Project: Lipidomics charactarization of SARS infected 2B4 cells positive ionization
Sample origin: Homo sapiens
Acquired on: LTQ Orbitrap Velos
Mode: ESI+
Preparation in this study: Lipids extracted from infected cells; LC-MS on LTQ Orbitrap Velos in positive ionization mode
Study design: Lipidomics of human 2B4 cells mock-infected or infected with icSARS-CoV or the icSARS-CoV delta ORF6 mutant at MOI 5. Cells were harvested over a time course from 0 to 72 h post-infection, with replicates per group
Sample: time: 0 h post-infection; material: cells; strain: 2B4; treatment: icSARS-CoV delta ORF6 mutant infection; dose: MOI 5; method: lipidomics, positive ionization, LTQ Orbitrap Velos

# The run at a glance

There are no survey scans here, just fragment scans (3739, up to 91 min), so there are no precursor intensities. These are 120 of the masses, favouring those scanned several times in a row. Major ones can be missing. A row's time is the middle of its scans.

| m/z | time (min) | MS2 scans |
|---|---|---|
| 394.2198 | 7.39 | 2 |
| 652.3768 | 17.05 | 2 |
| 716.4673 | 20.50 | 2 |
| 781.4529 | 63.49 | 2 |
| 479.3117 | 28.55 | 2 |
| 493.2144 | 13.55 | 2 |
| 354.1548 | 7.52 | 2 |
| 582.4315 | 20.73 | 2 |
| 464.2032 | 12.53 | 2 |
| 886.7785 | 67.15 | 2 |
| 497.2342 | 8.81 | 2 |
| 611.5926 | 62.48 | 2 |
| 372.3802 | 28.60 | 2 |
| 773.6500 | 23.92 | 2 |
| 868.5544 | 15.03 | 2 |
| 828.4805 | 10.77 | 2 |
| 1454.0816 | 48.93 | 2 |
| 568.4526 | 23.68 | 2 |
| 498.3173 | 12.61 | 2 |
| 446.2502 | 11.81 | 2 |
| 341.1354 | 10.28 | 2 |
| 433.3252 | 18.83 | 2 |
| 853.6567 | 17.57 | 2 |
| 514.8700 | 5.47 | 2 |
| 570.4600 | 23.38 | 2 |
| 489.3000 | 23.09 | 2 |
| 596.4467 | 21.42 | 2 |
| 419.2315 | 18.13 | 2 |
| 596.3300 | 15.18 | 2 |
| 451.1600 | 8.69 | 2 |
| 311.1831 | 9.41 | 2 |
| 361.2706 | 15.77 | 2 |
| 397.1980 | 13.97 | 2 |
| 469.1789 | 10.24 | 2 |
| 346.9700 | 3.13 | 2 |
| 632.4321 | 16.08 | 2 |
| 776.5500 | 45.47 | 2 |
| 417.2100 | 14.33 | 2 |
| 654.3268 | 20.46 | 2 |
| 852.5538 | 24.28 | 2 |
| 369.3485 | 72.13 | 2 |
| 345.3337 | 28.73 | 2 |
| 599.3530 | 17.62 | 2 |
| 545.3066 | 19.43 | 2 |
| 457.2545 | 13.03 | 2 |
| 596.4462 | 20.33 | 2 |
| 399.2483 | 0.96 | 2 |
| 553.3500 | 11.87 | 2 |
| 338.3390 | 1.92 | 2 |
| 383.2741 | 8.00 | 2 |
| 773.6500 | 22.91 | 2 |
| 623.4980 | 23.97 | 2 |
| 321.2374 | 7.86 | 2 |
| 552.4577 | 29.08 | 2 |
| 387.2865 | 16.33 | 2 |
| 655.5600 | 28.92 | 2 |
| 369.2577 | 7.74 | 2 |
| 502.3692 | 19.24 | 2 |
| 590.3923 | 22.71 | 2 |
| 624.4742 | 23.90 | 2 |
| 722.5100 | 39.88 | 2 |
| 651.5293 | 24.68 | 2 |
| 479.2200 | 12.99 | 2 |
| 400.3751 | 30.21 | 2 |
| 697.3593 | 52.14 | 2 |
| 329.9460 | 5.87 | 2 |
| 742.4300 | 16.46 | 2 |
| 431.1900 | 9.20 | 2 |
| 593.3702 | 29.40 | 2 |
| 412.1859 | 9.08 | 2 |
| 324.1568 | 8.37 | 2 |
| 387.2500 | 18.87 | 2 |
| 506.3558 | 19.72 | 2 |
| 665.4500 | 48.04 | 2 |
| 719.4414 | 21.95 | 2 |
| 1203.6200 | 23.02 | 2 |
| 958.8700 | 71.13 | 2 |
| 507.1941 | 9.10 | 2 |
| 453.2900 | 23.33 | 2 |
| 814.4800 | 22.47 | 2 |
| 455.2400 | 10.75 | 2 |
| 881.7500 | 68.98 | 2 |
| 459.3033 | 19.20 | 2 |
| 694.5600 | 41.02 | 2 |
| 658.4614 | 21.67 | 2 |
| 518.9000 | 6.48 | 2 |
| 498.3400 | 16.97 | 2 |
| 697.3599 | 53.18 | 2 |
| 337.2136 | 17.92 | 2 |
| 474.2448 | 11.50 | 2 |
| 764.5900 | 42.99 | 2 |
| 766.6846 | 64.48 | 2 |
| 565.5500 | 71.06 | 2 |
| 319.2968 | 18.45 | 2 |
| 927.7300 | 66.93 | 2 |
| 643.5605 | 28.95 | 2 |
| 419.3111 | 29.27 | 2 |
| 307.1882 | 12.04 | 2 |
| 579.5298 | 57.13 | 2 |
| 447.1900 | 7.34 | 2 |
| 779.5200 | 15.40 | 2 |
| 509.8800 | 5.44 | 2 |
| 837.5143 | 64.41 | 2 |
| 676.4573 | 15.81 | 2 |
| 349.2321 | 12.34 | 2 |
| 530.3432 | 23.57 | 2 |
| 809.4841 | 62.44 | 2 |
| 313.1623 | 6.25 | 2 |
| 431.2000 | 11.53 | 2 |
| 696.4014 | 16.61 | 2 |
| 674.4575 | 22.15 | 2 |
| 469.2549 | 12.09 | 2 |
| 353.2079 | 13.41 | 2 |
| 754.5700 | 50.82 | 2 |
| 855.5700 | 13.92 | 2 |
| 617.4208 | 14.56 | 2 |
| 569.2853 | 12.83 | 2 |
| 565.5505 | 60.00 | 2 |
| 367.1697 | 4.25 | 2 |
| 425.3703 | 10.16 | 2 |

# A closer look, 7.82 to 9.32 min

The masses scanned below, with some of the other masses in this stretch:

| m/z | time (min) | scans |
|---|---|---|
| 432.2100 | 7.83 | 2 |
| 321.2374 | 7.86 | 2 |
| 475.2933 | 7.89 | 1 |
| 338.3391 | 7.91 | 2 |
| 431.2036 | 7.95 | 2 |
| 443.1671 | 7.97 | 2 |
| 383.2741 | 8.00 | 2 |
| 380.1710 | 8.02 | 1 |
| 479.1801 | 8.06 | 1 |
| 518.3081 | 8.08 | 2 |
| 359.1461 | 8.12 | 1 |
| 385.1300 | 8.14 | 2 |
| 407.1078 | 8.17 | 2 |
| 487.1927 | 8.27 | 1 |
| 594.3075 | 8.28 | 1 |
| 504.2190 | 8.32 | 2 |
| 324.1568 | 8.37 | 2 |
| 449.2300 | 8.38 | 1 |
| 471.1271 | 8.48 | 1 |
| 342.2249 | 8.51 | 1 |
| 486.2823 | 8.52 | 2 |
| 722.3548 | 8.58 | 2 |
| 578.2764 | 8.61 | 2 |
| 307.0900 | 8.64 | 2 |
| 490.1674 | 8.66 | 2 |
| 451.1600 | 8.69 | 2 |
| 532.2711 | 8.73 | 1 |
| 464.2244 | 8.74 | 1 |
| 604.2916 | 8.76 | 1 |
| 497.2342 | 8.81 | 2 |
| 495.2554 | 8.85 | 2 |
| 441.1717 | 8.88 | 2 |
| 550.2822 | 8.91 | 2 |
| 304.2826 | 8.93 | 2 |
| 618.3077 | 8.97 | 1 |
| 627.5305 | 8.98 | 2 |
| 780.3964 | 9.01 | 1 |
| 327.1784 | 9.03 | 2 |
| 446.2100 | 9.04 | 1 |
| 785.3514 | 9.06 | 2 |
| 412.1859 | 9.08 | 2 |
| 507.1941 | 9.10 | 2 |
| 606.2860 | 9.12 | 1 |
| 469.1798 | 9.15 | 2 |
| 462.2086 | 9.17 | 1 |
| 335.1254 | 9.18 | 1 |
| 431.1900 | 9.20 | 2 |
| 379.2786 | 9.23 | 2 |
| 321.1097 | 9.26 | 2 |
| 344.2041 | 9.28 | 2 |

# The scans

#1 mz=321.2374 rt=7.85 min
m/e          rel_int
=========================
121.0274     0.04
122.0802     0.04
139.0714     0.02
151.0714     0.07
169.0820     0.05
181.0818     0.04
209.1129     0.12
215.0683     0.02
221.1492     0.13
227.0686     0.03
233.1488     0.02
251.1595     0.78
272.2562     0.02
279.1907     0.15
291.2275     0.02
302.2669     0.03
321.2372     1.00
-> Precursor loses C3H6 to 279.1907. By mass alone: 122.0802 C4H12NO3+. Ranked ion formulas (unconfirmed): C18H34NaO3+, score 0.14.

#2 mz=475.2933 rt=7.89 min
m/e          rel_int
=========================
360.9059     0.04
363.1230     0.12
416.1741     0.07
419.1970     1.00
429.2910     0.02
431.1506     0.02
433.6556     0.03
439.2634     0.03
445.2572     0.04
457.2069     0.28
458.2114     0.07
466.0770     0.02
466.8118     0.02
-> Tentative composition C28H44O4P+. This scan alone may not settle the call. Some main peaks are unassigned, so the spectrum may be mixed.

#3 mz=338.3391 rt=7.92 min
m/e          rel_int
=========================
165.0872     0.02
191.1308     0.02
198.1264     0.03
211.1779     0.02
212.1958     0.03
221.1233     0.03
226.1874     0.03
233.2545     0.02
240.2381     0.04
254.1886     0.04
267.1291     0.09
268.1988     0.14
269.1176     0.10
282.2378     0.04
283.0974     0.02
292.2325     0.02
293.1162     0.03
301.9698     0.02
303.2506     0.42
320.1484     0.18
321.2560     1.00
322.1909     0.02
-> Composition C22H44NO+; not identified further. This scan alone may not settle the call. Some main peaks are unassigned, so the spectrum may be mixed.

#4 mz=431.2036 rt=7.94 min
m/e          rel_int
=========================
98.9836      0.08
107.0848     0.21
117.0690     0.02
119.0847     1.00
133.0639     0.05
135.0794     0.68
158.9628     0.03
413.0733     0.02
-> Composition C24H31O7+; not identified further.
Fragment ions:
- 107.0848: C8H11+
- 119.0847: C9H11+
- 133.0639: C9H9O+
- 135.0794: C9H11O+

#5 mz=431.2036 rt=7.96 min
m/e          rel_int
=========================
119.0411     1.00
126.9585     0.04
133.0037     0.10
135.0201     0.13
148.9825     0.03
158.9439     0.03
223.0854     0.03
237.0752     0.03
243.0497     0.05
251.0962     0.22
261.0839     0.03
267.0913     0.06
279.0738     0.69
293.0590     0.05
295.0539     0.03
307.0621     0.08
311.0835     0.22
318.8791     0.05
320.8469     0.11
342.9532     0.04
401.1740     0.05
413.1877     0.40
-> Composition C24H31O7+; not identified further. This scan alone may not settle the call. Some main peaks are unassigned, so the spectrum may be mixed.

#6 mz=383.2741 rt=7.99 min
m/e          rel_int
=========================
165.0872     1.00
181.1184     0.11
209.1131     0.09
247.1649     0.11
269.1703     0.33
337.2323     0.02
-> Ranked ion formulas (unconfirmed): C20H40NaO5+, score 0.18.

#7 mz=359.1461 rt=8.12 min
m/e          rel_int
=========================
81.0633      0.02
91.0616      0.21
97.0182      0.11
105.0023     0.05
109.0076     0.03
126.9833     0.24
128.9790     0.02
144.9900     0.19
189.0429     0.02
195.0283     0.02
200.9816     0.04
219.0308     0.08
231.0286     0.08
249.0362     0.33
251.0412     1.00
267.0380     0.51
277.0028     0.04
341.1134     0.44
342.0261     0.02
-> Tentative composition C20H23O6+. This scan alone may not settle the call. Some main peaks are unassigned, so the spectrum may be mixed.

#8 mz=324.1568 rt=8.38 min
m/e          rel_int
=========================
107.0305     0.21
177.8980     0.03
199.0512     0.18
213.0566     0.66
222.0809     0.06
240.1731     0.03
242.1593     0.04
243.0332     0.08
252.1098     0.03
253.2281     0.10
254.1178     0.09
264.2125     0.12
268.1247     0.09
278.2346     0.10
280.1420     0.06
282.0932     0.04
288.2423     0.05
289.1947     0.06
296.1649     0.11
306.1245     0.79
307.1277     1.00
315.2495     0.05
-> Tentative composition C20H22NO3+. This scan alone may not settle the call.

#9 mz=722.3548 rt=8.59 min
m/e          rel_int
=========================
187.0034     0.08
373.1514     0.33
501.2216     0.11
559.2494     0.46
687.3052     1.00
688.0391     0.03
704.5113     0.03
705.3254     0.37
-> Tentative composition C33H56NO16+. This scan alone may not settle the call.

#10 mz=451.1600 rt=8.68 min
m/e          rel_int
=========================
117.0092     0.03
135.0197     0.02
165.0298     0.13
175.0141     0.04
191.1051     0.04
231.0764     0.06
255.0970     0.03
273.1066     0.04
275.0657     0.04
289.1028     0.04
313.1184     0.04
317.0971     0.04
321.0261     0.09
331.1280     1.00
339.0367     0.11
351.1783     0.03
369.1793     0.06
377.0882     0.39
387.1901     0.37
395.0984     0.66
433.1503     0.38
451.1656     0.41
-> Precursor loses H2O to 433.1503, C4H8 to 395.0984.

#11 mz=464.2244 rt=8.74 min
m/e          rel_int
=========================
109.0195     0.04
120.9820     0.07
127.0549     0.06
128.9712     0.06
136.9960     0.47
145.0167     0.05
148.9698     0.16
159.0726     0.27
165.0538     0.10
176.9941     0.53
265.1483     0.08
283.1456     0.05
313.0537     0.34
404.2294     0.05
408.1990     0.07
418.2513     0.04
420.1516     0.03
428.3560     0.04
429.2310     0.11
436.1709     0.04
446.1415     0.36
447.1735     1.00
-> Tentative composition C24H34NO8+. This scan alone may not settle the call. Some main peaks are unassigned, so the spectrum may be mixed.

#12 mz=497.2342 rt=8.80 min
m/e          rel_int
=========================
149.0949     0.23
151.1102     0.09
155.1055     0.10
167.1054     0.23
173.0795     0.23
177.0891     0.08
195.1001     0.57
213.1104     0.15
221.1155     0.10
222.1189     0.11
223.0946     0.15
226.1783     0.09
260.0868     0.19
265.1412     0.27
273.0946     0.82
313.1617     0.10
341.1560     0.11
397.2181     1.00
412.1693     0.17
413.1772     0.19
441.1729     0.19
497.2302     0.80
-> Precursor loses C4H8 to 441.1729. Ranked ion formulas (unconfirmed): C25H37O10+, score 0.88. Assuming C25H37O10+: fragments: 441.1729 C21H29O10+, 413.1772 C20H29O9+, 397.2181 C21H33O7+, 341.1560 C17H25O7+, 313.1617 C16H25O6+, 273.0946 C12H17O7+, 265.1412 C15H21O4+, 223.0946 C12H15O4+, 221.1155 C13H17O3+, 213.1104 C11H17O4+, 195.1001 C11H15O3+, 177.0891 C11H13O2+, 173.0795 C8H13O4+, 167.1054 C10H15O2+, 155.1055 C9H15O2+, 151.1102 C10H15O+, 149.0949 C10H13O+.

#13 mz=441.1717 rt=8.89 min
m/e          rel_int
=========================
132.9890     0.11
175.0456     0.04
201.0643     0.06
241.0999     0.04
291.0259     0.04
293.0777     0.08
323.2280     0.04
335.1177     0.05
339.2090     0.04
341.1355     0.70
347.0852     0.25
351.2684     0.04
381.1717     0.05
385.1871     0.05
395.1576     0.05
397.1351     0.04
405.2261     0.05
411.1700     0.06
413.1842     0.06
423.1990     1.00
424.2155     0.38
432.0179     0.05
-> Tentative composition C21H29O10+. This scan alone may not settle the call. Some main peaks are unassigned, so the spectrum may be mixed.

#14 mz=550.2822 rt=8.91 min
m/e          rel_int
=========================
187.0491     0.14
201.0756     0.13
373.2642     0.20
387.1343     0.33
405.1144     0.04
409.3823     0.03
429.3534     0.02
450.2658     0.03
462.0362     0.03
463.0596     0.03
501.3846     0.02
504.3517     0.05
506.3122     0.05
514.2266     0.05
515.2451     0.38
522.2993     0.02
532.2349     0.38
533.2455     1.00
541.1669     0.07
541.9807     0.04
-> Composition C25H44NO12+; not identified further. This scan alone may not settle the call.

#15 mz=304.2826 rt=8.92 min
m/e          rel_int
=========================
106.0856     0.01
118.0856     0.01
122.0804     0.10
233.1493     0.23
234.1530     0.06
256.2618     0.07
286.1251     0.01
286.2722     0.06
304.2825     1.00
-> Tentative composition C17H38NO3+. This spectrum alone may not be enough to confirm it.

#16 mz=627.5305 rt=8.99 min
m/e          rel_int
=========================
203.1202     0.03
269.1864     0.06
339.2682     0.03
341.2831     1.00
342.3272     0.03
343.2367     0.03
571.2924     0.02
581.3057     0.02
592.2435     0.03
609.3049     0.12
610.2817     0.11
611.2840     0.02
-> Tentative composition C41H71O4+.

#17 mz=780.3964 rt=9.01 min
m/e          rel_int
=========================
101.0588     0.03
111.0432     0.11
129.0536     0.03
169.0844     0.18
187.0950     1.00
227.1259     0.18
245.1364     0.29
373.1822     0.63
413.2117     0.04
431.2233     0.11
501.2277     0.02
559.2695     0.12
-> Likely formula C36H58O17 ([M+NH4]+, ion C36H62NO17+).
Fragment ions:
- 111.0432: C6H7O2+
- 169.0844: C9H13O3+
- 187.0950: C9H15O4+
- 227.1259: C12H19O4+
- 245.1364: C12H21O5+
- 373.1822: C18H29O8+
- 431.2233: C21H35O9+
- 559.2695: C27H43O12+

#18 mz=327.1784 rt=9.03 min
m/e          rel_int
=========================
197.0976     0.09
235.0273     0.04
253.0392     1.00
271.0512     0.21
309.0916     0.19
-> Tentative composition C17H27O6+. This scan alone may not settle the call. Some main peaks are unassigned, so the spectrum may be mixed.

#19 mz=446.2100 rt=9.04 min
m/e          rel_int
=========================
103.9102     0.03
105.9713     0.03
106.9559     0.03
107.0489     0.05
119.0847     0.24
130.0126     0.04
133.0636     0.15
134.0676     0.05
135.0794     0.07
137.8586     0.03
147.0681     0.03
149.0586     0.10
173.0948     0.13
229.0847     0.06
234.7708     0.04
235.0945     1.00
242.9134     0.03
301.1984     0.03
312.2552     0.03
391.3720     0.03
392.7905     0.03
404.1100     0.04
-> By mass alone: 135.0794 C9H11O+, 119.0847 C9H11+. Ranked ion formulas (unconfirmed): C19H32N3O9+, score 0.38.

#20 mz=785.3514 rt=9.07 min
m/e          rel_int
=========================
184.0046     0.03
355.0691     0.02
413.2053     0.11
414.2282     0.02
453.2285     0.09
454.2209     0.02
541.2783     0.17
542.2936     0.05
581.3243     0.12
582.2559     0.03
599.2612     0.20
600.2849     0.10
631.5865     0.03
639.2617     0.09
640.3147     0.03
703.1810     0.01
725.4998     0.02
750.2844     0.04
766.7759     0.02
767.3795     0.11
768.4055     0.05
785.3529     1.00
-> Appears at about the same time as scan 17, and the two masses fit one molecule, C36H58O17, as [M+NH4]+ there and [M+Na]+ here. The ion is then C36H58NaO17+.
Fragment ions:
- 541.2783: C22H46NaO13+
- 581.3243: C29H50NaO10+
- 599.2612: C27H44NaO13+
- 785.3529: C36H58NaO17+ (precursor)

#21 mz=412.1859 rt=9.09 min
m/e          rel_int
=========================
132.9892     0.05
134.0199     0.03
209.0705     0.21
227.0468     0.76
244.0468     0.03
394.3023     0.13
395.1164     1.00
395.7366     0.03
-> Composition C21H31ClNO5+; not identified further. This scan alone may not settle the call. Some main peaks are unassigned, so the spectrum may be mixed.

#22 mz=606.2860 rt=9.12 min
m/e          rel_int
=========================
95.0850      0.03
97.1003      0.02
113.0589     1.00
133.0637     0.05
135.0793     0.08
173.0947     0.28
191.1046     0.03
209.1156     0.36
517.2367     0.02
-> Likely formula C31H40O11 ([M+NH4]+, ion C31H44NO11+). Likely class: Benzene and substituted derivatives.
Fragment ions:
- 113.0589: C6H9O2+
- 133.0637: C9H9O+
- 135.0793: C9H11O+
- 173.0947: C12H13O+
- 209.1156: C12H17O3+

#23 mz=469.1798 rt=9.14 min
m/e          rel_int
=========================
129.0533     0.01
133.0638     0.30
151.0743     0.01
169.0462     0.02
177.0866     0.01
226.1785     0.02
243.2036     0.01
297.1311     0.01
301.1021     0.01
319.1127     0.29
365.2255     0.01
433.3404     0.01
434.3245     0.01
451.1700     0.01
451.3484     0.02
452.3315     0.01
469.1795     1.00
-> Tentative composition C24H30NaO8+. This scan alone may not settle the call.
Fragment ions:
- 133.0638: C9H9O+
- 169.0462: C6H10NaO4+
- 319.1127: C15H20NaO6+
- 451.1700: C24H28NaO7+ (loss of H2O)
- 469.1795: C24H30NaO8+ (precursor)

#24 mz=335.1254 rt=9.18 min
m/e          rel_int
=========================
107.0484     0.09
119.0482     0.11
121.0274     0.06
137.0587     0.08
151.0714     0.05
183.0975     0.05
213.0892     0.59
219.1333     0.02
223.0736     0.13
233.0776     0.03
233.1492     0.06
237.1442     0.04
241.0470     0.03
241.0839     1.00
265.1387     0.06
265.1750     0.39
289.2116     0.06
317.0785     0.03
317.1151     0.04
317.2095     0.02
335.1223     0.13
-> Tentative composition C21H19O4+.
Fragment ions:
- 107.0484: C7H7O+
- 119.0482: C8H7O+
- 121.0274: C7H5O2+
- 137.0587: C8H9O2+
- 213.0892: C14H13O2+
- 223.0736: C15H11O2+
- 241.0839: C15H13O3+ (loss of C6H6O)
- 317.1151: C21H17O3+ (loss of H2O)
- 335.1223: C21H19O4+ (precursor)

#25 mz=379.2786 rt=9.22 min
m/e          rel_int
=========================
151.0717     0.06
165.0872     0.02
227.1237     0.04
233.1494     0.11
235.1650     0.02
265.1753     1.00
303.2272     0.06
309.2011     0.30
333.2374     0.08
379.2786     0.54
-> Ranked ion formulas (unconfirmed): C21H40NaO4+, score 0.22.

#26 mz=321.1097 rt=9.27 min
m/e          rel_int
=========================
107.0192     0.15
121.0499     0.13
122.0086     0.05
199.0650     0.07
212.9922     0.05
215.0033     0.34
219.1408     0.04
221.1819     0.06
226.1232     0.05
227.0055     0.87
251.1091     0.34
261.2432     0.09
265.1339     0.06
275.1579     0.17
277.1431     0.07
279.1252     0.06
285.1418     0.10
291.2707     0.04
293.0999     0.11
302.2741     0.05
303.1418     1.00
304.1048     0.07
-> Composition C20H17O4+; not identified further. This scan alone may not settle the call. Some main peaks are unassigned, so the spectrum may be mixed.

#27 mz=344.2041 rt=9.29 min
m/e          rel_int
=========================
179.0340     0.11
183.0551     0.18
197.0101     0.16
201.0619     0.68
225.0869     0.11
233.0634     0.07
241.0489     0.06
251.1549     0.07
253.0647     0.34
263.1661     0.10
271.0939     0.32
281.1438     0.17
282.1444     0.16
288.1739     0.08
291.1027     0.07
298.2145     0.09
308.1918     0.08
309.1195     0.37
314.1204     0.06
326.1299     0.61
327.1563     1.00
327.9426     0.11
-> Tentative composition C17H30NO6+. This scan alone may not settle the call. Some main peaks are unassigned, so the spectrum may be mixed.

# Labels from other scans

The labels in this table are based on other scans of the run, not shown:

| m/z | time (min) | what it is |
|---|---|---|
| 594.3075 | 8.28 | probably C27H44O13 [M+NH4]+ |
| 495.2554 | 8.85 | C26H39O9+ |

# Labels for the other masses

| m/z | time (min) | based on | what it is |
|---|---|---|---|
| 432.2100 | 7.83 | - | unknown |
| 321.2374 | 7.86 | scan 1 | unknown |
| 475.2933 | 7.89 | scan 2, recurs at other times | tentatively C28H44O4P+ (the spectrum may be mixed) (perhaps background, or a peak's tail) |
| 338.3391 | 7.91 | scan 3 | probably C22H44NO+ (the spectrum may be mixed) |
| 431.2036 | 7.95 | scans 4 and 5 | C24H31O7+ |
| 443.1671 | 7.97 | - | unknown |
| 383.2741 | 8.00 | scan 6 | unknown |
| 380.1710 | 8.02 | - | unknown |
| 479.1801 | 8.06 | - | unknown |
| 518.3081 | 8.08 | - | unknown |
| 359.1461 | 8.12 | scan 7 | tentatively C20H23O6+ (the spectrum may be mixed) |
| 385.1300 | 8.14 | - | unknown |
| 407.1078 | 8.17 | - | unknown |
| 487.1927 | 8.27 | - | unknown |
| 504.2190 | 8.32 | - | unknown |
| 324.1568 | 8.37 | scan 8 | tentatively C20H22NO3+ |
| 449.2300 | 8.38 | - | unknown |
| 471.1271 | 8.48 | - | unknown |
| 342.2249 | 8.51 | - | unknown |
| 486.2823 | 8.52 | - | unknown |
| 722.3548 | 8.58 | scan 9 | tentatively C33H56NO16+ |
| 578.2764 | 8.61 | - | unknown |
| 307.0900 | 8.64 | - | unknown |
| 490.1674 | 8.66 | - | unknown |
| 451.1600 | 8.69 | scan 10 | unknown |
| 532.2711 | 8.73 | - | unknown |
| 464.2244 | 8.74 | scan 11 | tentatively C24H34NO8+ (the spectrum may be mixed) |
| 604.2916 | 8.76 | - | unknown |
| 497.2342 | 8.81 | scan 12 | unknown |
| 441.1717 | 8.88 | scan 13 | tentatively C21H29O10+ (the spectrum may be mixed) |
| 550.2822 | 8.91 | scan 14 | probably C25H44NO12+ |
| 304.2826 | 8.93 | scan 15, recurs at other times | tentatively C17H38NO3+ (perhaps background, or a peak's tail) |
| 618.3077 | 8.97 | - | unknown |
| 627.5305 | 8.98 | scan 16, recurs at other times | tentatively C41H71O4+ (perhaps background, or a peak's tail) |
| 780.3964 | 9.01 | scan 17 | probably C36H58O17 [M+NH4]+ |
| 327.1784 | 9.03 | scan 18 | tentatively C17H27O6+ (the spectrum may be mixed) |
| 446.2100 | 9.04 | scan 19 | unknown |
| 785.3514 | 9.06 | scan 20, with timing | probably [M+Na]+ of the molecule that gives 780.3964 (C36H58O17) |
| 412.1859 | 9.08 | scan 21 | probably C21H31ClNO5+ (the spectrum may be mixed) |
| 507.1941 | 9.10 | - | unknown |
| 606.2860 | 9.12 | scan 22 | probably C31H40O11 [M+NH4]+ |
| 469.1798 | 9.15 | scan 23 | tentatively C24H30NaO8+ |
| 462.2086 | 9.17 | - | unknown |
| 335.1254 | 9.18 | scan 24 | tentatively C21H19O4+ |
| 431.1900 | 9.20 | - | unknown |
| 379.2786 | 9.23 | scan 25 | unknown |
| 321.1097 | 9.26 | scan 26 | probably C20H17O4+ (the spectrum may be mixed) |
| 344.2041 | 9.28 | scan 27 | tentatively C17H30NO6+ (the spectrum may be mixed) |

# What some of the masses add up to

- At 9.01 min, 2 masses probably come from one molecule, C36H58O17: 780.3964 [M+NH4]+ and 785.3514 [M+Na]+.